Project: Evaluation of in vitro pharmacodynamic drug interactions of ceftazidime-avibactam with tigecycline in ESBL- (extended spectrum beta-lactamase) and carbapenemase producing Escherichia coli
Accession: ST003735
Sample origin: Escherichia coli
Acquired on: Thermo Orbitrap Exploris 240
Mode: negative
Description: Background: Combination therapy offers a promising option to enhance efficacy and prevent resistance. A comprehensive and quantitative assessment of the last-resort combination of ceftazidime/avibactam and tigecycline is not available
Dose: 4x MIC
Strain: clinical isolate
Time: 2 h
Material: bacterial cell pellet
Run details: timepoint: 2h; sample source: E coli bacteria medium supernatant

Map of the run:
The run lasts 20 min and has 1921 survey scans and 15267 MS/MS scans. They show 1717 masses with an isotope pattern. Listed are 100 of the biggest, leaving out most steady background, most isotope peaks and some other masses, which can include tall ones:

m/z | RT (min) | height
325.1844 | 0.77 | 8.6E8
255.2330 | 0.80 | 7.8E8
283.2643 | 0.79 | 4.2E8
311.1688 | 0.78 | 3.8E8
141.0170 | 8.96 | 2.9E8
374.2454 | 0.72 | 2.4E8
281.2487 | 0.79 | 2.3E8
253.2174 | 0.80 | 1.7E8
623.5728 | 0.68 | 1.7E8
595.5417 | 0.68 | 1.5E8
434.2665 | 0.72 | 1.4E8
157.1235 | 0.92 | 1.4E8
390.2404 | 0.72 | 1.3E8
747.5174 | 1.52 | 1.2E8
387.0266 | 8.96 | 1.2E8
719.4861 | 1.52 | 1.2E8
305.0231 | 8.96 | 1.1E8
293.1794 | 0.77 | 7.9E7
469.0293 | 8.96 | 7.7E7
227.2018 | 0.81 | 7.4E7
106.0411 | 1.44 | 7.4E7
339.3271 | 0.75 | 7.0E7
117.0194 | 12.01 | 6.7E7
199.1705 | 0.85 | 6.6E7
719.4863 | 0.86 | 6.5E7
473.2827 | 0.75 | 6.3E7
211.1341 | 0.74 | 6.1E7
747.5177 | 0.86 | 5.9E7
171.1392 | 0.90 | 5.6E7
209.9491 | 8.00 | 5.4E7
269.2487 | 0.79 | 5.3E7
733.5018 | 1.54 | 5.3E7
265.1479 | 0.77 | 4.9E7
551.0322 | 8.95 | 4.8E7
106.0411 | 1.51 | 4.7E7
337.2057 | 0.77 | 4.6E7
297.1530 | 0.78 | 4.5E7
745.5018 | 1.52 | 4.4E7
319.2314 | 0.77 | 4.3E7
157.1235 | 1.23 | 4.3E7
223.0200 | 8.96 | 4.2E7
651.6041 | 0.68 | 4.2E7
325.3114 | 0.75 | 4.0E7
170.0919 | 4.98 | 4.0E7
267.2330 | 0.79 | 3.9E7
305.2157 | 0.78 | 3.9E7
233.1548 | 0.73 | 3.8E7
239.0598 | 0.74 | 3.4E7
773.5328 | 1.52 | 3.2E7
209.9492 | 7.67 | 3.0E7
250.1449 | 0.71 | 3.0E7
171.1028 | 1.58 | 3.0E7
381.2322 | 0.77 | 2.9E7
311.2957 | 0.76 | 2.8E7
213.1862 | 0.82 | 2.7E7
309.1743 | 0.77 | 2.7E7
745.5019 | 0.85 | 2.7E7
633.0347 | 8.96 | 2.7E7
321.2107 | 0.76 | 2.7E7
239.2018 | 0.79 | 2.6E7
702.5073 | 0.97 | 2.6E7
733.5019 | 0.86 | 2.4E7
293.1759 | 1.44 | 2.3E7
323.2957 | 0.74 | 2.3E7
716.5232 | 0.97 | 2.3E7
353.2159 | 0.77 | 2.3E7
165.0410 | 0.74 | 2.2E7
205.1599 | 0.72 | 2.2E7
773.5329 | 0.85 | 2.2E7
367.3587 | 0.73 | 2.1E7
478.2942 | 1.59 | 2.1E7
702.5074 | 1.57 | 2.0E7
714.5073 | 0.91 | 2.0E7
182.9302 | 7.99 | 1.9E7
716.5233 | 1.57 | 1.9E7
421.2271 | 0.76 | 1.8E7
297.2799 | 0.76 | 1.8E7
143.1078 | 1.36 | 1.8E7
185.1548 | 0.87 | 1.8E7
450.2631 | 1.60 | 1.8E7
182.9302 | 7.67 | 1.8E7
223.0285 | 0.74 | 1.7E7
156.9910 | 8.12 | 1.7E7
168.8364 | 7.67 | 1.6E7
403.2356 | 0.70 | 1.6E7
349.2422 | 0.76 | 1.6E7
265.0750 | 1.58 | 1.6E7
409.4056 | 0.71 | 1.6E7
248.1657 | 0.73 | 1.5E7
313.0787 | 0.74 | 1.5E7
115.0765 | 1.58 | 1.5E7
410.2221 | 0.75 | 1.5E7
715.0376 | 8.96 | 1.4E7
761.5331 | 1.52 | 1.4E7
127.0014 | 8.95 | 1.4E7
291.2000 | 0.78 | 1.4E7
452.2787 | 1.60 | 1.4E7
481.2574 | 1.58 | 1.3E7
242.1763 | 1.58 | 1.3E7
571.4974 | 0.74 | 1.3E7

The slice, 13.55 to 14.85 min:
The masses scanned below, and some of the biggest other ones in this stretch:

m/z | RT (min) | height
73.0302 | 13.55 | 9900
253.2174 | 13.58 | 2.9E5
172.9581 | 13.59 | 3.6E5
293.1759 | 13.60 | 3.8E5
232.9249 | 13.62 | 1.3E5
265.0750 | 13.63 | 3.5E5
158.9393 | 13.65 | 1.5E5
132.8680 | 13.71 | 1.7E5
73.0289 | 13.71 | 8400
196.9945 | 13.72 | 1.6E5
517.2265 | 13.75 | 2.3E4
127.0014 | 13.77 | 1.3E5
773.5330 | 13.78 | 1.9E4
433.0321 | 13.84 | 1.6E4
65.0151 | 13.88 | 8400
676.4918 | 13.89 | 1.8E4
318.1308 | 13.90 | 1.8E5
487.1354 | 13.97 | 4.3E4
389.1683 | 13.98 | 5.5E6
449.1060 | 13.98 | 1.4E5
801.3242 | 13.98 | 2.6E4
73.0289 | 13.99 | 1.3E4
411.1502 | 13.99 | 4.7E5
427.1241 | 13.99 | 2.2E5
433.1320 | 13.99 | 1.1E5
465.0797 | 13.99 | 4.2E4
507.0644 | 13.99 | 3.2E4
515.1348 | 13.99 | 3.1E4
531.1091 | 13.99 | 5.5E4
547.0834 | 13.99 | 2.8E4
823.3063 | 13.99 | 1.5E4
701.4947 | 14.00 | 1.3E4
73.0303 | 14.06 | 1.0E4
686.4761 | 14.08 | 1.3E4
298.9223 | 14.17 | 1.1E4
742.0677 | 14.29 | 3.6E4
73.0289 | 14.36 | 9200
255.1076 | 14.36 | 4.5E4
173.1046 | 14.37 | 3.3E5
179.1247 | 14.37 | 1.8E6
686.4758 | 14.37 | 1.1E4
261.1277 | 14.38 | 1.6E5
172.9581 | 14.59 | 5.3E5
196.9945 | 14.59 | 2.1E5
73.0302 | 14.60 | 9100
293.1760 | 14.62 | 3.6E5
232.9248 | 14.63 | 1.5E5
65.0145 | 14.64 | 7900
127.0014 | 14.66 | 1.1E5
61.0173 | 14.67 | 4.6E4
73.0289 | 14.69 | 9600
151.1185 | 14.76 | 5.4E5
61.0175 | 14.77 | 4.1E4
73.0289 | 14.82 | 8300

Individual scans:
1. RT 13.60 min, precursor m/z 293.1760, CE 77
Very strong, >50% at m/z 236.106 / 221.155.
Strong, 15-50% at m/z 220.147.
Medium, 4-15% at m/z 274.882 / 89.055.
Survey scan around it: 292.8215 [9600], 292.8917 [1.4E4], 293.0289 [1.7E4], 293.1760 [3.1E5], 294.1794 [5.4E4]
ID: Ranked ion formulas (unconfirmed): C17H25O4-, score 0.88.

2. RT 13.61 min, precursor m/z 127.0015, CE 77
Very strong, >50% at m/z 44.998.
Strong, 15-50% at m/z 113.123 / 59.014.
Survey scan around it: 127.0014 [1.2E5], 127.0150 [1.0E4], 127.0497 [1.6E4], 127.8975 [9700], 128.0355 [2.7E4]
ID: Probably not a sample metabolite as such: salt cluster ion, C3H4O4Na-. (p = 0.97)

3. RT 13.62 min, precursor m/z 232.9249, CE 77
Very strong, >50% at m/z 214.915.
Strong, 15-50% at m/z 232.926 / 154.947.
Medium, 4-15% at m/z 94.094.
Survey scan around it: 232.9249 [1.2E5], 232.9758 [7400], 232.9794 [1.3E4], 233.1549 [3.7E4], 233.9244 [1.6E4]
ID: Likely inorganic or metal-containing ion. A better scan would help confirm this. (p = 0.78)

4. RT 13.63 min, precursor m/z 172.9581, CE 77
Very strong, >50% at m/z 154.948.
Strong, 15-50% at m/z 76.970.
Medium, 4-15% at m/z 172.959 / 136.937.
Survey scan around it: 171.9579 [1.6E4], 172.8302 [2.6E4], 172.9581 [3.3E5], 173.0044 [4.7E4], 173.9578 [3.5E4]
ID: Best ion formula, uncertain: C2H5O5S2-. A better scan would help confirm this. (p = 0.89).
Peak formulas, by exact mass: 76.970 = CHO2S- loss of CH4O3S; 136.937 = C2HO3S2- loss of 2 H2O; 154.948 = C2H3O4S2- loss of H2O; 172.959 = C2H5O5S2- precursor

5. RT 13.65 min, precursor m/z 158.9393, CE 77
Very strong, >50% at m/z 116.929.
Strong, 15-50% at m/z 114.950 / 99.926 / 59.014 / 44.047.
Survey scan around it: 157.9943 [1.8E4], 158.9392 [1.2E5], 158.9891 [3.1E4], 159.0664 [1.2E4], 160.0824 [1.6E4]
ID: Likely inorganic or metal-containing ion. (p = 0.80)

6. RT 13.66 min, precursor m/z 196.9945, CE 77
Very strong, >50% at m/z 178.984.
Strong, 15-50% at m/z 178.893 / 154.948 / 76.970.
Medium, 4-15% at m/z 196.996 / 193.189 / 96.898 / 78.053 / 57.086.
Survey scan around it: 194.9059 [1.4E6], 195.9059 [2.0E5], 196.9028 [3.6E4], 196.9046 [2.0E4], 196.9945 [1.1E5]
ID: Likely inorganic or metal-containing ion. (p = 0.80)

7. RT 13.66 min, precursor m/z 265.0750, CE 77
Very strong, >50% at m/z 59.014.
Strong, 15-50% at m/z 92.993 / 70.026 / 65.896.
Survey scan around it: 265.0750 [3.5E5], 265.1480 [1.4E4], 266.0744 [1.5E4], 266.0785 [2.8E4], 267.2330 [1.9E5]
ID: Best ion formula, uncertain: C10H17O6S-.

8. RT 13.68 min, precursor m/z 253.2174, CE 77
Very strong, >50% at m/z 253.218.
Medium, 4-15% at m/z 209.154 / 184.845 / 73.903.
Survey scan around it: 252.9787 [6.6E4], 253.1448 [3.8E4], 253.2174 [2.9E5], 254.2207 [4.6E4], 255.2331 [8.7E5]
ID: The ion is C16H29O2-. A better scan would help confirm this.

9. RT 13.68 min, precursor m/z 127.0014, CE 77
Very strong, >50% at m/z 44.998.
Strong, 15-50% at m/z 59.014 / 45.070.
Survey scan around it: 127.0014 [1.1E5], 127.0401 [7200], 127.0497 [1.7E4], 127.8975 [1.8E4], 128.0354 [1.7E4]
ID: Probably not a sample metabolite as such: salt cluster ion, C3H4O4Na-. A better scan would help confirm this. (p = 0.95)

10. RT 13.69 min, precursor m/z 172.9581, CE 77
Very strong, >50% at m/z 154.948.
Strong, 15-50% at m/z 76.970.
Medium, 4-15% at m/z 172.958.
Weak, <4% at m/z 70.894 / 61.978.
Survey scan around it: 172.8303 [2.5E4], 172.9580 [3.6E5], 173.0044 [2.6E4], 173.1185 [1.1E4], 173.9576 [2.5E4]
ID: Best ion formula, uncertain: C2H5O5S2-. (p = 0.51).
Peak formulas, by exact mass: 76.970 = CHO2S- loss of CH4O3S; 154.948 = C2H3O4S2- loss of H2O; 172.958 = C2H5O5S2- precursor

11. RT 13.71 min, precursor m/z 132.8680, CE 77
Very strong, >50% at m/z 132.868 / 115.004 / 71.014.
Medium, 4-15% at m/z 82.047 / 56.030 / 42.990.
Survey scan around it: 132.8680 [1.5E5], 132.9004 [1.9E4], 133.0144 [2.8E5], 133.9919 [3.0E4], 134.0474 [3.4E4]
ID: Unknown. The spectrum may be mixed.

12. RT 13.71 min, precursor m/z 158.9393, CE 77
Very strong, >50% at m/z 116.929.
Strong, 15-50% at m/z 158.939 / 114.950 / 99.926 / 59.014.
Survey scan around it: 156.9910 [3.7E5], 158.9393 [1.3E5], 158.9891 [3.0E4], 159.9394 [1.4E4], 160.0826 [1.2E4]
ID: Likely inorganic or metal-containing ion. (p = 0.80)

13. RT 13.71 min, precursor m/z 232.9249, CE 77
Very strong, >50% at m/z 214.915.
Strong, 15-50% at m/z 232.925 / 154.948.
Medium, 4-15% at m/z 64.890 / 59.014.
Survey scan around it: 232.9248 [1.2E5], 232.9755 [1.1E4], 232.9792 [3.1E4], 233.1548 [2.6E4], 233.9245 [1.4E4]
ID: Likely inorganic or metal-containing ion. A better scan would help confirm this. (p = 0.78)

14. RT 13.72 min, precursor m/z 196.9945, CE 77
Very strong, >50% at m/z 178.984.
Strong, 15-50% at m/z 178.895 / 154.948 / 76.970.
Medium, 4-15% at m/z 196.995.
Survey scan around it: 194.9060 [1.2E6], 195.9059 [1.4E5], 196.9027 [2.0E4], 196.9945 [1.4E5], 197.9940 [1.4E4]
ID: Likely inorganic or metal-containing ion. (p = 0.80)

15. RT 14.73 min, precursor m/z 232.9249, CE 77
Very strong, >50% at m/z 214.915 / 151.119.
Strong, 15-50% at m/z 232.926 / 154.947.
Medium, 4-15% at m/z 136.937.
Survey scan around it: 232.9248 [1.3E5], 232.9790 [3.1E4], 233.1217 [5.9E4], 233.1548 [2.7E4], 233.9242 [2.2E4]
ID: Likely inorganic or metal-containing ion. (p = 0.80)

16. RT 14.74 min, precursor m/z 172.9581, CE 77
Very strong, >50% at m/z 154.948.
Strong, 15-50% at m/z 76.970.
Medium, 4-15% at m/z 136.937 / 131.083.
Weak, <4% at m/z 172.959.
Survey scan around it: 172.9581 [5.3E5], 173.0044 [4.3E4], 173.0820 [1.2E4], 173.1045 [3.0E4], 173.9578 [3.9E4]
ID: Best ion formula, uncertain: C2H5O5S2-. A better scan would help confirm this. (p = 0.70).
Peak formulas, by exact mass: 76.970 = CHO2S- loss of CH4O3S; 136.937 = C2HO3S2- loss of 2 H2O; 154.948 = C2H3O4S2- loss of H2O; 172.959 = C2H5O5S2- precursor

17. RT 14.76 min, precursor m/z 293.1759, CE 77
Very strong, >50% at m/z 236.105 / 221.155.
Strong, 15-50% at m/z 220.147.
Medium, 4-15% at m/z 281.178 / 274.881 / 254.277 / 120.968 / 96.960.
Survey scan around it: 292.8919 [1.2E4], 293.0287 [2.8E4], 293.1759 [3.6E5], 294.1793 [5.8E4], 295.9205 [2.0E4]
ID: Ranked ion formulas (unconfirmed): C17H25O4-, score 0.83.

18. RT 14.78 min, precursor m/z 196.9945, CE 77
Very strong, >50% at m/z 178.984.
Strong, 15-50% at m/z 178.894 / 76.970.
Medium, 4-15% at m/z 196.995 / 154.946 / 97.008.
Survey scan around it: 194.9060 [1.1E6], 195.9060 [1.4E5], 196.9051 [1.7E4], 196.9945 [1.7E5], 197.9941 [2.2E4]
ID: Likely inorganic or metal-containing ion. (p = 0.80)

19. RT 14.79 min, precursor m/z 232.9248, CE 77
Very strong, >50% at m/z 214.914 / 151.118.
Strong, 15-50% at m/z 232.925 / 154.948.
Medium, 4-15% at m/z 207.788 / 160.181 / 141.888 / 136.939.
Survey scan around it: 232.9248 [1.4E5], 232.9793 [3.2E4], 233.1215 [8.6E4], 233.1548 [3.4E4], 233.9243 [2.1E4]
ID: Likely inorganic or metal-containing ion. (p = 0.80) The spectrum may be mixed.

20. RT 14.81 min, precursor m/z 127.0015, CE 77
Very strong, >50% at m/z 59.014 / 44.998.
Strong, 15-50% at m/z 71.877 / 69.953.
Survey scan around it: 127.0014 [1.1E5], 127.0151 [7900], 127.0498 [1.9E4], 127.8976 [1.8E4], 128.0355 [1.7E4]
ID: Probably not a sample metabolite as such: salt cluster ion, C3H4O4Na-. (p = 0.97)

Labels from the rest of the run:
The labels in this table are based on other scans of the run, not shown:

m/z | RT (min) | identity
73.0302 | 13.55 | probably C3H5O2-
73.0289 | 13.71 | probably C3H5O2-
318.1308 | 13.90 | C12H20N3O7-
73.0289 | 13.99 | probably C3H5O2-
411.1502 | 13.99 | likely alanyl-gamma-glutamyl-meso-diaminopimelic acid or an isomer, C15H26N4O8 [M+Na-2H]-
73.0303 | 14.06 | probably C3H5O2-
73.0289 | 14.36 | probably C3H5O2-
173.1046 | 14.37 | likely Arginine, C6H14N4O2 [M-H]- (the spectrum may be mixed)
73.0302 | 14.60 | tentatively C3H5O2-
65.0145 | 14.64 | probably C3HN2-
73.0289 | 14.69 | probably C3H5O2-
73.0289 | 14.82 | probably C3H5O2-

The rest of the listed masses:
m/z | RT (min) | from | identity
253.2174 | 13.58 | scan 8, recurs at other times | probably C16H29O2- (perhaps background, or a peak's tail)
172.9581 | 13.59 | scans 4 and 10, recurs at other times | tentatively C2H5O5S2- (perhaps background, or a peak's tail)
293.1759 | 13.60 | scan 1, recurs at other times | unlabelled (perhaps background, or a peak's tail)
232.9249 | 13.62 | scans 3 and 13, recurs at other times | probably an inorganic or metal-containing ion (perhaps background, or a peak's tail)
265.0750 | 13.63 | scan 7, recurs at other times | tentatively C10H17O6S- (perhaps background, or a peak's tail)
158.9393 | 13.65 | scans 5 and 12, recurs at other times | probably an inorganic or metal-containing ion (perhaps background, or a peak's tail)
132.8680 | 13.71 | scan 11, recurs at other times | unlabelled (perhaps background, or a peak's tail)
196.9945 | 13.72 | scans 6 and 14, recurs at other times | probably an inorganic or metal-containing ion (perhaps background, or a peak's tail)
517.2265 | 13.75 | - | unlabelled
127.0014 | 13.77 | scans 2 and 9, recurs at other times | probably a salt cluster ion (perhaps background, or a peak's tail)
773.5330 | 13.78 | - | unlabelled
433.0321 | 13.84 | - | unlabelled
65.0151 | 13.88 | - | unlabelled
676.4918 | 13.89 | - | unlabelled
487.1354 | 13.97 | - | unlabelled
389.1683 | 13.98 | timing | probably [M-H]- of the molecule that gives 411.1502 (C15H26N4O8)
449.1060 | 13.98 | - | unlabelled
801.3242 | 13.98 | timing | probably [2M+Na-2H]- of the molecule that gives 411.1502 (C15H26N4O8)
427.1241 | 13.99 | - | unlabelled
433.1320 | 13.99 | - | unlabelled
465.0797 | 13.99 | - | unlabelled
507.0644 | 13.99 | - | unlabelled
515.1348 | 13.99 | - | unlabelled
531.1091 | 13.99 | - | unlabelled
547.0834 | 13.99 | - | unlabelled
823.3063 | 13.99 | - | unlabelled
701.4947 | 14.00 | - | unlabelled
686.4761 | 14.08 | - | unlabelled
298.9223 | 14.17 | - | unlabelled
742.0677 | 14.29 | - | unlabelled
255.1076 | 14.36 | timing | probably [M-H+CH3COONa]- of the molecule that gives 173.1046 (likely Arginine)
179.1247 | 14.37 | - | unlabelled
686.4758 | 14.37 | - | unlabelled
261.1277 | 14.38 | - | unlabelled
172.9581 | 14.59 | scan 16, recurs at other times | tentatively C2H5O5S2- (perhaps background, or a peak's tail)
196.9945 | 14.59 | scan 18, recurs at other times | probably an inorganic or metal-containing ion (perhaps background, or a peak's tail)
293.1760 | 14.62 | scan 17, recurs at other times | unlabelled (perhaps background, or a peak's tail)
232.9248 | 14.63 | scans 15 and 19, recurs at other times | probably an inorganic or metal-containing ion (perhaps background, or a peak's tail)
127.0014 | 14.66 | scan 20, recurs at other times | probably a salt cluster ion (perhaps background, or a peak's tail)
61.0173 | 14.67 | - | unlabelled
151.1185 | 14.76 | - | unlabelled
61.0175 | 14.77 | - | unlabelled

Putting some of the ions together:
- At 13.99 min, 3 masses probably come from one molecule, likely alanyl-gamma-glutamyl-meso-diaminopimelic acid or an isomer (C15H26N4O8): 411.1502 [M+Na-2H]-, 389.1683 [M-H]- and 801.3242 [2M+Na-2H]-.
- At 14.37 min, 2 masses probably come from one molecule, likely Arginine (C6H14N4O2): 173.1046 [M-H]- and 255.1076 [M-H+CH3COONa]-.